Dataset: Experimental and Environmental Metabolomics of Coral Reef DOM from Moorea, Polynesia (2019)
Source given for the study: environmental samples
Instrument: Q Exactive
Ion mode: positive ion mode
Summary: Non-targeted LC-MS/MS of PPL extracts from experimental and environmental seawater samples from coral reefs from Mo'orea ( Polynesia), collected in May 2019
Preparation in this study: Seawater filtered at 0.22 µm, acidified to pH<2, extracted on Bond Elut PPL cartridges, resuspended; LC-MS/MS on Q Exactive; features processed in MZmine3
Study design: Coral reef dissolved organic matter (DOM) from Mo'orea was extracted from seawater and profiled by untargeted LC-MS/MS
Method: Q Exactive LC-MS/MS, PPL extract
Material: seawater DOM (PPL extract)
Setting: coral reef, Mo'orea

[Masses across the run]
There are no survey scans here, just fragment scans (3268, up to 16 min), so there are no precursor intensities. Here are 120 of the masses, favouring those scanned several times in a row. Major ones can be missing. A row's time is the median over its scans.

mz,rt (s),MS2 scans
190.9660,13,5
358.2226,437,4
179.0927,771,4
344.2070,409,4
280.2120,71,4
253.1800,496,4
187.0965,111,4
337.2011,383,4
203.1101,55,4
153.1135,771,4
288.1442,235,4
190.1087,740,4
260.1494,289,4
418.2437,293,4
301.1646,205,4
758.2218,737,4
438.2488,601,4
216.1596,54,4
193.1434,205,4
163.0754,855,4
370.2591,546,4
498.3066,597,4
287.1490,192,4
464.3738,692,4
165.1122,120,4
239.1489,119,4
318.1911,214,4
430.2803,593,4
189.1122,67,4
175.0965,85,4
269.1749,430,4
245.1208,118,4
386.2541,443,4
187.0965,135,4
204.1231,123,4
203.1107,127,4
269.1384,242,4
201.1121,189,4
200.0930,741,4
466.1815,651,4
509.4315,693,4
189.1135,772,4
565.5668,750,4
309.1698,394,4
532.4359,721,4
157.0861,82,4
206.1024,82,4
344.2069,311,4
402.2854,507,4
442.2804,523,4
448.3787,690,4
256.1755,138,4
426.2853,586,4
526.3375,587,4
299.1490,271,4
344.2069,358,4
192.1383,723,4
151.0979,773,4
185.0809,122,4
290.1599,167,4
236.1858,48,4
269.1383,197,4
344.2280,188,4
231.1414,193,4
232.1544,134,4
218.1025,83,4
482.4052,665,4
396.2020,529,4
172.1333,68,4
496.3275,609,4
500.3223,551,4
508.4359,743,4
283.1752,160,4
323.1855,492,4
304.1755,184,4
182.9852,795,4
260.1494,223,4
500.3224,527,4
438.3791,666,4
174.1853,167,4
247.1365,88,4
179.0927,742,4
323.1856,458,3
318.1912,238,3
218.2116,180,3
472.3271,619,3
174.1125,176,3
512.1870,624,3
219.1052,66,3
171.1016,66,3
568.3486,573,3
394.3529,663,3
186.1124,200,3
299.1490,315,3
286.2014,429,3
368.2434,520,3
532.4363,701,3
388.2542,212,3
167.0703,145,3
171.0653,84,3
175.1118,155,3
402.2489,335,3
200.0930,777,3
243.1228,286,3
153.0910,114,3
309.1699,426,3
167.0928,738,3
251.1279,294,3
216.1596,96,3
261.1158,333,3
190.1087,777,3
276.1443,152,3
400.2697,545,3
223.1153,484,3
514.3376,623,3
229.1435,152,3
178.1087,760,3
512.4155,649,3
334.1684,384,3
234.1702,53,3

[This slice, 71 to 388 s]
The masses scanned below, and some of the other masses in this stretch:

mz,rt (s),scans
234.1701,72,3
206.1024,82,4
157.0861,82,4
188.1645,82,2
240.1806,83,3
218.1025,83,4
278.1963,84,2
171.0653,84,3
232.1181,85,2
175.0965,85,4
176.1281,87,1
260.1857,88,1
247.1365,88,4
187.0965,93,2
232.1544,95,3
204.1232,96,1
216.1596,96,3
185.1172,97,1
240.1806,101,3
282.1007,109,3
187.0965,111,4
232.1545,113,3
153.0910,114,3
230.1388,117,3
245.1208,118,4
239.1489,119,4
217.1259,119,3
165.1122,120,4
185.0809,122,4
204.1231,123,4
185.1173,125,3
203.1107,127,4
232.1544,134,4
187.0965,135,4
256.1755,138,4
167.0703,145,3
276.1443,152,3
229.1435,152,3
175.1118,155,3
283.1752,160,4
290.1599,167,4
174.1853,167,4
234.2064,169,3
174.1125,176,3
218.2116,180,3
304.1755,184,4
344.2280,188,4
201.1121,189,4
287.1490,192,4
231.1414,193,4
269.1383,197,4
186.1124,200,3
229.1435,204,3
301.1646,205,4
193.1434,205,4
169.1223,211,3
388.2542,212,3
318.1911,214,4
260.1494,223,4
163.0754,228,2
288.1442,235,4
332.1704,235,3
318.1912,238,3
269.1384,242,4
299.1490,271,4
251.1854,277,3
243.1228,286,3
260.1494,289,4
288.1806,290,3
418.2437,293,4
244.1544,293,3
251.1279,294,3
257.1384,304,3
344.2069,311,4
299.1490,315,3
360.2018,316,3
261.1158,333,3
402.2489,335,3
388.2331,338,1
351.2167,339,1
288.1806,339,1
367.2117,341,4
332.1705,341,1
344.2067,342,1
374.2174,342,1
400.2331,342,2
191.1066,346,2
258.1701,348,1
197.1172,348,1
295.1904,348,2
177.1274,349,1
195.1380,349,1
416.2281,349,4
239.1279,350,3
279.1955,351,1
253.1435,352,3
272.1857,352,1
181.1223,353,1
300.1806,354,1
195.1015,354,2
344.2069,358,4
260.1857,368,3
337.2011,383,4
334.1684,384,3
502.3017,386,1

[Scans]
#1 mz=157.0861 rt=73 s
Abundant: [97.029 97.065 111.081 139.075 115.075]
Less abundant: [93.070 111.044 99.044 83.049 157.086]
Composition C8H13O3+; not identified further. Confidence 1.00.
Peaks: 83.049 C5H7O+ (C3H6O2 lost); 93.070 C7H9+ (CH2O2 + H2O lost); 97.029 C5H5O2+ (C3H8O lost); 97.065 C6H9O+ (C2H4O2 lost); 99.044 C5H7O2+ (C3H6O lost); 111.044 C6H7O2+ (C2H6O lost); 111.081 C7H11O+ (CH2O2 lost); 115.075 C6H11O2+ (C2H2O lost); 139.075 C8H11O2+ (H2O lost); 157.086 precursor

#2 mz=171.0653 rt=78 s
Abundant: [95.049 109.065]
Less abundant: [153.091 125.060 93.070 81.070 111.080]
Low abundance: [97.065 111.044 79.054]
Composition C8H11O4+; not identified further. Confidence 1.00.
Peaks: 81.070 C6H9+ (C2H2O4 lost); 93.070 C7H9+ (CH2O4 lost); 95.049 C6H7O+ (C2H4O3 lost); 97.065 C6H9O+ (C2H2O3 lost); 109.065 C7H9O+ (CH2O3 lost); 111.044 C6H7O2+ (C2H4O2 lost)

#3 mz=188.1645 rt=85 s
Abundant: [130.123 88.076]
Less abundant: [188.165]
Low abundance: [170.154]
Composition C10H22NO2+; not identified further. Confidence 1.00.
Peaks: 88.076 C4H10NO+; 130.123 C7H16NO+ (C3H6O lost); 188.165 precursor

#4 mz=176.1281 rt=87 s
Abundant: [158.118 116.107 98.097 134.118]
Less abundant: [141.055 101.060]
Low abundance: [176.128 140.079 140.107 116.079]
Likely formula C8H17NO3 ([M+H]+, ion C8H18NO3+). Confidence 0.98.
Peaks: 98.097 C6H12N+ (C2H6O3 lost); 101.060 C5H9O2+ (C3H9NO lost); 116.107 C6H14NO+ (C2H4O2 lost); 134.118 C6H16NO2+ (C2H2O lost); 140.107 C8H14NO+ (2 H2O lost); 158.118 C8H16NO2+ (H2O lost); 176.128 precursor
Structure candidates for C8H17NO3 [M+H]+, most likely first: N,N-bis(2-hydroxypropyl)acetamide, CC(=O)N(CC(C)O)CC(C)O 12%; something else 88%

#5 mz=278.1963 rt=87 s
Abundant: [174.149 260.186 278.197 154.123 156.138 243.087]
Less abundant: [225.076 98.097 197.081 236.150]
Ion formula probably C13H28NO5+. Confidence 0.51.
Peaks: 98.097 C6H12N+; 156.138 C9H18NO+; 174.149 C9H20NO2+; 236.150 C10H22NO5+ (C3H6 lost); 260.186 C13H26NO4+ (H2O lost); 278.197 precursor

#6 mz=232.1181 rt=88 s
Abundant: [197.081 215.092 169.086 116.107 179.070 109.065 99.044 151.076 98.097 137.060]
Composition C10H18NO5+; not identified further. Confidence 1.00.
Peaks: 99.044 C5H7O2+; 109.065 C7H9O+; 137.060 C8H9O2+; 151.076 C9H11O2+; 169.086 C9H13O3+ (CH5NO2 lost); 179.070 C10H11O3+ (2 H2O + NH3 lost); 197.081 C10H13O4+ (H2O + NH3 lost); 215.092 C10H15O5+ (NH3 lost)

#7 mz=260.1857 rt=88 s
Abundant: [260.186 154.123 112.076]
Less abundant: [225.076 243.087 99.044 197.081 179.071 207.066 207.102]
Composition C13H26NO4+; not identified further. Confidence 0.91.
Peaks: 99.044 C5H7O2+; 112.076 C6H10NO+; 154.123 C9H16NO+; 260.186 precursor

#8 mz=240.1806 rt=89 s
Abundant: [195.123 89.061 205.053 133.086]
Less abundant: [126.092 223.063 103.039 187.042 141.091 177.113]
Composition C10H26NO5+; not identified further. Confidence 0.91.
Peaks: 103.039 C4H7O3+; 141.091 C8H13O2+; 177.113 C8H17O4+; 195.123 C8H19O5+ (C2H7N lost)

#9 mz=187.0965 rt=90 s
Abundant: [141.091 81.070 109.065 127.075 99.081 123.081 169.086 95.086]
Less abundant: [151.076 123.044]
Composition C9H15O4+; not identified further. Confidence 1.00.
Peaks: 81.070 C6H9+; 95.086 C7H11+ (C2H4O4 lost); 99.081 C6H11O+ (C3H4O3 lost); 109.065 C7H9O+ (C2H6O3 lost); 123.044 C7H7O2+; 141.091 C8H13O2+ (CH2O2 lost); 151.076 C9H11O2+ (2 H2O lost); 169.086 C9H13O3+ (H2O lost)

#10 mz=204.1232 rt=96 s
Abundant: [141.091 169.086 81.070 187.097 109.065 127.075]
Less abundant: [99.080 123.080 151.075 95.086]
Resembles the [M+NH4]+ spectrum of gamma-Octanolactone (CCCCC1CCC(=O)O1, m/z 160.1332); the precursor differs by +CO2. 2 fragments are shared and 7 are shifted. Likely C9H14O4, observed as [M+NH4]+. Probably a carboxyl group added; the site is not known. Treat the relationship as a lead only.
Peaks: 81.070 C6H9+; 141.091 C8H13O2+ (CH5NO2 lost); 151.075 C9H11O2+ (2 H2O + NH3 lost); 169.086 C9H13O3+ (H2O + NH3 lost); 187.097 C9H15O4+ (NH3 lost)

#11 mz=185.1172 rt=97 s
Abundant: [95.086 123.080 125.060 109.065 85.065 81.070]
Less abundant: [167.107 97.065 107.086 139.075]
Composition C10H17O3+; not identified further. Confidence 0.99.
Peaks: 81.070 C6H9+; 85.065 C5H9O+; 95.086 C7H11+ (C3H6O3 lost); 97.065 C6H9O+ (C4H8O2 lost); 107.086 C8H11+ (C2H6O3 lost); 109.065 C7H9O+ (C3H8O2 lost); 139.075 C8H11O2+ (C2H6O lost)

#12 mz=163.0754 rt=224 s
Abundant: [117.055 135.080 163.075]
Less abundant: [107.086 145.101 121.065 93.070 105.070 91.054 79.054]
Composition C10H11O2+; not identified further. Some main peaks are unassigned, so the spectrum may be mixed.

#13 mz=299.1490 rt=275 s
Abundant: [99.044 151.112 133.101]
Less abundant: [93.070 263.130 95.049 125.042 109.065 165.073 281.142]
Likely formula C15H22O6 ([M+H]+, ion C15H23O6+). Confidence 0.85.
Peaks: 93.070 C7H9+; 95.049 C6H7O+; 99.044 C5H7O2+; 109.065 C7H9O+; 151.112 C10H15O+

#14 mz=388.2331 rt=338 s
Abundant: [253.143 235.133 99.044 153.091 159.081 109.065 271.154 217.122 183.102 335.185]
Likely formula C19H30O7 ([M+NH4]+, ion C19H34NO7+). Confidence 0.98.
Peaks: 99.044 C5H7O2+; 109.065 C7H9O+; 159.081 C11H11O+; 183.102 C10H15O3+; 253.143 C14H21O4+; 271.154 C14H23O5+; 335.185 C19H27O5+ (2 H2O + NH3 lost)

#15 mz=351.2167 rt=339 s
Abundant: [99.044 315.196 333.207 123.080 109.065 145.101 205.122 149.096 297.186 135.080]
Composition C20H31O5+; not identified further. Confidence 1.00.
Peaks: 99.044 C5H7O2+; 109.065 C7H9O+; 145.101 C11H13+; 205.122 C13H17O2+; 297.186 C20H25O2+ (3 H2O lost); 315.196 C20H27O3+ (2 H2O lost); 333.207 C20H29O4+ (H2O lost)

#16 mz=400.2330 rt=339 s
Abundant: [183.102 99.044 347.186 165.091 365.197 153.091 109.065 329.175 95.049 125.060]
Likely formula C20H30O7 ([M+NH4]+, ion C20H34NO7+). Confidence 0.96.
Peaks: 95.049 C6H7O+; 99.044 C5H7O2+; 109.065 C7H9O+; 183.102 C10H15O3+; 329.175 C20H25O4+; 347.186 C20H27O5+ (2 H2O + NH3 lost); 365.197 C20H29O6+ (H2O + NH3 lost)

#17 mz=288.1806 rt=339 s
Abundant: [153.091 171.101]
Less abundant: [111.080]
Likely formula C14H22O5 ([M+NH4]+, ion C14H26NO5+). Confidence 0.96.
Peaks: 111.080 C7H11O+; 171.101 C9H15O3+

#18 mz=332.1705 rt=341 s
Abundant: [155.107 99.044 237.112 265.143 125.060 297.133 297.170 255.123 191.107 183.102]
Likely formula C15H22O7 ([M+NH4]+, ion C15H26NO7+). Confidence 0.88.
Peaks: 99.044 C5H7O2+; 155.107 C9H15O2+; 183.102 C10H15O3+; 191.107 C12H15O2+; 237.112 C13H17O4+; 255.123 C13H19O5+ (C2H7NO2 lost); 297.133 C15H21O6+ (H2O + NH3 lost)

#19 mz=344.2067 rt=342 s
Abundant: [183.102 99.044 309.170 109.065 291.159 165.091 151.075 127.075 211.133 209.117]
Likely formula C17H26O6 ([M+NH4]+, ion C17H30NO6+). Confidence 0.96.
Peaks: 99.044 C5H7O2+; 109.065 C7H9O+; 151.075 C9H11O2+; 183.102 C10H15O3+; 209.117 C12H17O3+; 211.133 C12H19O3+; 291.159 C17H23O4+ (2 H2O + NH3 lost); 309.170 C17H25O5+ (H2O + NH3 lost)

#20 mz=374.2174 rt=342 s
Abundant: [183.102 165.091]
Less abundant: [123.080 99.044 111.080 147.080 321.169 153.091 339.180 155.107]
Likely formula C18H28O7 ([M+NH4]+, ion C18H32NO7+). Confidence 0.94.
Peaks: 99.044 C5H7O2+; 111.080 C7H11O+; 147.080 C10H11O+; 155.107 C9H15O2+; 183.102 C10H15O3+; 321.169 C18H25O5+ (2 H2O + NH3 lost); 339.180 C18H27O6+ (H2O + NH3 lost)

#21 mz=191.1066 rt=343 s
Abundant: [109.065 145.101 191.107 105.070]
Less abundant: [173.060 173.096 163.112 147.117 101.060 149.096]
Composition C12H15O2+; not identified further. Confidence 1.00.
Peaks: 101.060 C5H9O2+ (C7H6 lost); 105.070 C8H9+ (C4H6O2 lost); 109.065 C7H9O+ (C5H6O lost); 145.101 C11H13+ (CH2O2 lost); 147.117 C11H15+ (CO2 lost); 163.112 C11H15O+ (CO lost); 173.096 C12H13O+ (H2O lost); 191.107 precursor

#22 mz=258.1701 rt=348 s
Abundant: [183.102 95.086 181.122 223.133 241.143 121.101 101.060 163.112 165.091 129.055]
Composition C13H24NO4+; not identified further. Confidence 1.00.
Peaks: 95.086 C7H11+; 101.060 C5H9O2+; 129.055 C6H9O3+; 163.112 C11H15O+; 181.122 C11H17O2+ (C2H7NO2 lost); 183.102 C10H15O3+ (C3H9NO lost); 223.133 C13H19O3+ (H2O + NH3 lost); 241.143 C13H21O4+ (NH3 lost)

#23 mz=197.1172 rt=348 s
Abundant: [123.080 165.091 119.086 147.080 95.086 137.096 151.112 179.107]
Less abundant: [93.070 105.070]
Composition C11H17O3+; not identified further. Confidence 1.00.
Peaks: 93.070 C7H9+; 95.086 C7H11+; 105.070 C8H9+ (C3H8O3 lost); 119.086 C9H11+ (C2H6O3 lost); 147.080 C10H11O+; 151.112 C10H15O+ (CH2O2 lost); 179.107 C11H15O2+ (H2O lost)

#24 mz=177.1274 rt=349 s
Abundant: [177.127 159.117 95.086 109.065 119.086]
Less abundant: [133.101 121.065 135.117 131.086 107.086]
Composition C12H17O+; not identified further. Confidence 1.00.
Peaks: 95.086 C7H11+ (C5H6O lost); 107.086 C8H11+ (C4H6O lost); 109.065 C7H9O+ (C5H8 lost); 119.086 C9H11+ (C3H6O lost); 131.086 C10H11+ (C2H6O lost); 135.117 C10H15+ (C2H2O lost); 159.117 C12H15+ (H2O lost); 177.127 precursor

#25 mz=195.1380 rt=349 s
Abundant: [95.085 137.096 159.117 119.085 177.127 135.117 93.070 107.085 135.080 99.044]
Composition C12H19O2+; not identified further. Confidence 1.00.
Peaks: 93.070 C7H9+; 95.085 C7H11+; 99.044 C5H7O2+ (C7H12 lost); 107.085 C8H11+ (C4H8O2 lost); 119.085 C9H11+ (C3H8O2 lost); 135.117 C10H15+ (C2H4O2 lost); 159.117 C12H15+ (2 H2O lost); 177.127 C12H17O+ (H2O lost)

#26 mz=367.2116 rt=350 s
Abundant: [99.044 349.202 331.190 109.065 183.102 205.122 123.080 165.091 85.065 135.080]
Composition C20H31O6+; not identified further. Confidence 0.97.
Peaks: 85.065 C5H9O+; 99.044 C5H7O2+; 109.065 C7H9O+; 183.102 C10H15O3+; 205.122 C13H17O2+; 331.190 C20H27O4+ (2 H2O lost); 349.202 C20H29O5+ (H2O lost)

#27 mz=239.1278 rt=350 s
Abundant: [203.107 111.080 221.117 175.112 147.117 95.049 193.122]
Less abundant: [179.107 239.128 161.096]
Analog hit: artemisinin | CC1CCC2C(C)C(=O)OC3OC4(C)CCC1C32OO4 | [M+H-H2O]+ | delta -26.0157 | -C2H2. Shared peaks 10, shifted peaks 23. That gives C13H19O4+. The link is tentative.
Peaks: 95.049 C6H7O+; 147.117 C11H15+ (C2H4O4 lost); 161.096 C11H13O+ (C2H6O3 lost); 175.112 C12H15O+ (CH2O2 + H2O lost); 179.107 C11H15O2+ (C2H4O2 lost); 193.122 C12H17O2+ (CH2O2 lost); 203.107 C13H15O2+ (2 H2O lost); 221.117 C13H17O3+ (H2O lost); 239.128 precursor

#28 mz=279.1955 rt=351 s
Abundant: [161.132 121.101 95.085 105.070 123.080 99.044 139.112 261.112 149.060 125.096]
Composition C17H27O3+; not identified further. Confidence 1.00.
Peaks: 95.085 C7H11+; 99.044 C5H7O2+; 105.070 C8H9+; 139.112 C9H15O+; 149.060 C9H9O2+; 161.132 C12H17+

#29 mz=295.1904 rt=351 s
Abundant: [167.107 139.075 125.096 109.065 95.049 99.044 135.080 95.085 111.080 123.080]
Composition C17H27O4+; not identified further. Confidence 1.00.
Peaks: 95.049 C6H7O+; 95.085 C7H11+; 99.044 C5H7O2+; 109.065 C7H9O+; 111.080 C7H11O+; 139.075 C8H11O2+

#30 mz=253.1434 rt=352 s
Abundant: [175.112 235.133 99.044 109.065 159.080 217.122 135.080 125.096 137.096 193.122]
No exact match. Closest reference: artemisinin, CC1CCC2C(C)C(=O)OC3OC4(C)CCC1C32OO4 ([M+H-H2O]+ 265.1434), shifted by -12.0000 (-C). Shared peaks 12, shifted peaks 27. That gives C14H21O4+. The formula is firmer than the structure.
Peaks: 99.044 C5H7O2+; 109.065 C7H9O+; 159.080 C11H11O+; 175.112 C12H15O+ (C2H6O3 lost); 193.122 C12H17O2+ (C2H4O2 lost); 217.122 C14H17O2+ (2 H2O lost); 235.133 C14H19O3+ (H2O lost)

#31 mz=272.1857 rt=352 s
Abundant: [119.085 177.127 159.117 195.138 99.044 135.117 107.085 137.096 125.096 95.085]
Composition C14H26NO4+; not identified further. Confidence 1.00.
Peaks: 95.085 C7H11+; 99.044 C5H7O2+; 107.085 C8H11+; 119.085 C9H11+; 135.117 C10H15+; 159.117 C12H15+; 177.127 C12H17O+; 195.138 C12H19O2+ (C2H7NO2 lost)

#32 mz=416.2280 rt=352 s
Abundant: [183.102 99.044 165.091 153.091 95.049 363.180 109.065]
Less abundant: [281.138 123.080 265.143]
Likely formula C20H30O8 ([M+NH4]+, ion C20H34NO8+). Confidence 0.96.
Peaks: 95.049 C6H7O+; 99.044 C5H7O2+; 109.065 C7H9O+; 183.102 C10H15O3+; 265.143 C15H21O4+; 281.138 C15H21O5+; 363.180 C20H27O6+ (2 H2O + NH3 lost)

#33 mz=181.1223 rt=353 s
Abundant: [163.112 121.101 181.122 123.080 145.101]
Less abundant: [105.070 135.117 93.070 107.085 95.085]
Composition C11H17O2+; not identified further. Confidence 1.00.
Peaks: 93.070 C7H9+ (C4H8O2 lost); 95.085 C7H11+ (C4H6O2 lost); 105.070 C8H9+ (C3H8O2 lost); 107.085 C8H11+ (C3H6O2 lost); 135.117 C10H15+ (CH2O2 lost); 145.101 C11H13+ (2 H2O lost); 163.112 C11H15O+ (H2O lost); 181.122 precursor

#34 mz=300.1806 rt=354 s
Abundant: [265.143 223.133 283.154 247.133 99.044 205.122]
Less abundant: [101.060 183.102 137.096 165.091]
Likely formula C15H22O5 ([M+NH4]+, ion C15H26NO5+). Confidence 0.99.
Peaks: 99.044 C5H7O2+; 101.060 C5H9O2+; 183.102 C10H15O3+; 205.122 C13H17O2+; 223.133 C13H19O3+ (C2H7NO2 lost); 247.133 C15H19O3+ (2 H2O + NH3 lost); 265.143 C15H21O4+ (H2O + NH3 lost); 283.154 C15H23O5+ (NH3 lost)

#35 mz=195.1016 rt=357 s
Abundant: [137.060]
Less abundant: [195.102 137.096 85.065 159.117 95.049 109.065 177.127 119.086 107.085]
Composition C11H15O3+; not identified further. This scan alone may not settle the call. Confidence 0.98.
Peaks: 85.065 C5H9O+; 95.049 C6H7O+; 107.085 C8H11+ (C3H4O3 lost); 109.065 C7H9O+ (C4H6O2 lost); 119.086 C9H11+ (C2H4O3 lost); 137.060 C8H9O2+ (C3H6O lost); 195.102 precursor

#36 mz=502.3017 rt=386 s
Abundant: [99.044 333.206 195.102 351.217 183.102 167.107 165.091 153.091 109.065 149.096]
Tentative formulas, best first: C25H44NO9+, score 0.63. Assuming C25H44NO9+: fragment formulas: 351.217 C20H31O5+, 195.102 C11H15O3+, 183.102 C10H15O3+, 109.065 C7H9O+, 99.044 C5H7O2+. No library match.

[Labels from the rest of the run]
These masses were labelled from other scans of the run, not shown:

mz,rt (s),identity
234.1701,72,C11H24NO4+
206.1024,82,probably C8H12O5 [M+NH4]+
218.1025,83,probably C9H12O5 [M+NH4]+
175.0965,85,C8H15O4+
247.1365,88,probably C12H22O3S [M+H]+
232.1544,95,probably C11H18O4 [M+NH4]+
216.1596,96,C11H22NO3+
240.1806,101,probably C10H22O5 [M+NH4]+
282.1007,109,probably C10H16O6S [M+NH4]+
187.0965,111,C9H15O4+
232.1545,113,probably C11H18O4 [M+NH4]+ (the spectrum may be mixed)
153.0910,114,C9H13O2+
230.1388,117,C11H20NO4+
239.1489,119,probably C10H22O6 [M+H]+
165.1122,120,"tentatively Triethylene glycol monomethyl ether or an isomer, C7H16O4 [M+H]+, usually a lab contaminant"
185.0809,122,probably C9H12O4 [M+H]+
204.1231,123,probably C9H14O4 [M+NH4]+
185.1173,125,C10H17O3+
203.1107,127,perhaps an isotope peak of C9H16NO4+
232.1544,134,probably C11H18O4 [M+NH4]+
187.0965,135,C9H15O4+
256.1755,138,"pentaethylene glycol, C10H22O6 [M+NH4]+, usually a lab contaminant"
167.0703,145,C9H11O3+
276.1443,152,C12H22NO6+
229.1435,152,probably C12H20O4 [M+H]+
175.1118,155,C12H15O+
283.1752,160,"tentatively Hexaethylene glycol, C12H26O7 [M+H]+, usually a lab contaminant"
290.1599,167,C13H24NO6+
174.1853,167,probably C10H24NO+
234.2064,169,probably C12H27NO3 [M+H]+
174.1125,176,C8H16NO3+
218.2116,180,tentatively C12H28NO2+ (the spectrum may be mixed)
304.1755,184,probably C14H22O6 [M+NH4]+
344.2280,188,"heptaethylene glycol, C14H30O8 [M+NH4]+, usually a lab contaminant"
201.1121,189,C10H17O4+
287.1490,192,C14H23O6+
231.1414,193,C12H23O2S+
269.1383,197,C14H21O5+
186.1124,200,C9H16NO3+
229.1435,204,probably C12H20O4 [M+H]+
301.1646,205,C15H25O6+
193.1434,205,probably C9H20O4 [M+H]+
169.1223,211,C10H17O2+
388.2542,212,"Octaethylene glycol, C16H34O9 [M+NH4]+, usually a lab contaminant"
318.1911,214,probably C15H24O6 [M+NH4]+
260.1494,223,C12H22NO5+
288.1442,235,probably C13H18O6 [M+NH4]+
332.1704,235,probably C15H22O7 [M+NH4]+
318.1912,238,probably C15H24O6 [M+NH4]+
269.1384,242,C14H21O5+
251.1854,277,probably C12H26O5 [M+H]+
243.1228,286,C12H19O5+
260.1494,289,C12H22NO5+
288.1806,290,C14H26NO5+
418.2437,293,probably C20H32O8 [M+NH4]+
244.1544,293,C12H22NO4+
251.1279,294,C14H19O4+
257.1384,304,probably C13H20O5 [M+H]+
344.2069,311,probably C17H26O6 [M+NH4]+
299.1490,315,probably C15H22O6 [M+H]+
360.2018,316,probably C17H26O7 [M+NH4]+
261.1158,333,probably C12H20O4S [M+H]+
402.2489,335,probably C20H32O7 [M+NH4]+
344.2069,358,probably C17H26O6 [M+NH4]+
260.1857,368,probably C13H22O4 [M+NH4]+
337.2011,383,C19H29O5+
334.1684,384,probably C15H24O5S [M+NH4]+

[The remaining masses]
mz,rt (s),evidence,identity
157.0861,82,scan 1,C8H13O3+
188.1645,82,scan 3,C10H22NO2+
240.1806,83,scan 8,C10H26NO5+
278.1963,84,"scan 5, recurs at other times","tentatively C13H28NO5+ (perhaps background, or a peak's tail)"
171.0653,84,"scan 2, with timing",probably [M+H-H2O]+ of the molecule that gives 206.1024 (C8H12O5)
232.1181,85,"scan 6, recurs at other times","C10H18NO5+ (perhaps background, or a peak's tail)"
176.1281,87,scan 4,probably C8H17NO3 [M+H]+
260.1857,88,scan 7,C13H26NO4+
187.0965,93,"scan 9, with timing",probably [M+H]+ of the molecule that gives 204.1232 (C9H14O4)
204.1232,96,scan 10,probably C9H14O4 [M+NH4]+
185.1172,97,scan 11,C10H17O3+
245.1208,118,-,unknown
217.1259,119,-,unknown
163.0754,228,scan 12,probably C10H11O2+ (the spectrum may be mixed)
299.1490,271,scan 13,probably C15H22O6 [M+H]+
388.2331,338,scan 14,probably C19H30O7 [M+NH4]+
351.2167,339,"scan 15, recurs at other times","C20H31O5+ (perhaps background, or a peak's tail)"
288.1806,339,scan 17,probably C14H22O5 [M+NH4]+
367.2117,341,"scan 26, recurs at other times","C20H31O6+ (perhaps background, or a peak's tail)"
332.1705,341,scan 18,probably C15H22O7 [M+NH4]+
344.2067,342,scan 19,probably C17H26O6 [M+NH4]+
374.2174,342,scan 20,probably C18H28O7 [M+NH4]+
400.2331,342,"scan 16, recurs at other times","probably C20H30O7 [M+NH4]+ (perhaps background, or a peak's tail)"
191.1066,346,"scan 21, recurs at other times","C12H15O2+ (perhaps background, or a peak's tail)"
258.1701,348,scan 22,C13H24NO4+
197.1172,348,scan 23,C11H17O3+
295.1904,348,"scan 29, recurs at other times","C17H27O4+ (perhaps background, or a peak's tail)"
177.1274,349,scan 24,C12H17O+
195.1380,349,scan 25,C12H19O2+
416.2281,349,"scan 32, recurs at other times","probably C20H30O8 [M+NH4]+ (perhaps background, or a peak's tail)"
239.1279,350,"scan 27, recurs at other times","C13H19O4+ (perhaps background, or a peak's tail)"
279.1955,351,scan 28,C17H27O3+
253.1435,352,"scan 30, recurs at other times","C14H21O4+ (perhaps background, or a peak's tail)"
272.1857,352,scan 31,C14H26NO4+
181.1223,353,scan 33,C11H17O2+
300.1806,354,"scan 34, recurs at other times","probably C15H22O5 [M+NH4]+ (perhaps background, or a peak's tail)"
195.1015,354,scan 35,probably C11H15O3+
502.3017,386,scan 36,unknown

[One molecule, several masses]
- At 82 s, 2 masses probably come from one molecule, C8H12O5: 206.1024 [M+NH4]+ and 171.0653 [M+H-H2O]+.
- At 96 s, 2 masses probably come from one molecule, C9H14O4: 204.1232 [M+NH4]+ and 187.0965 [M+H]+.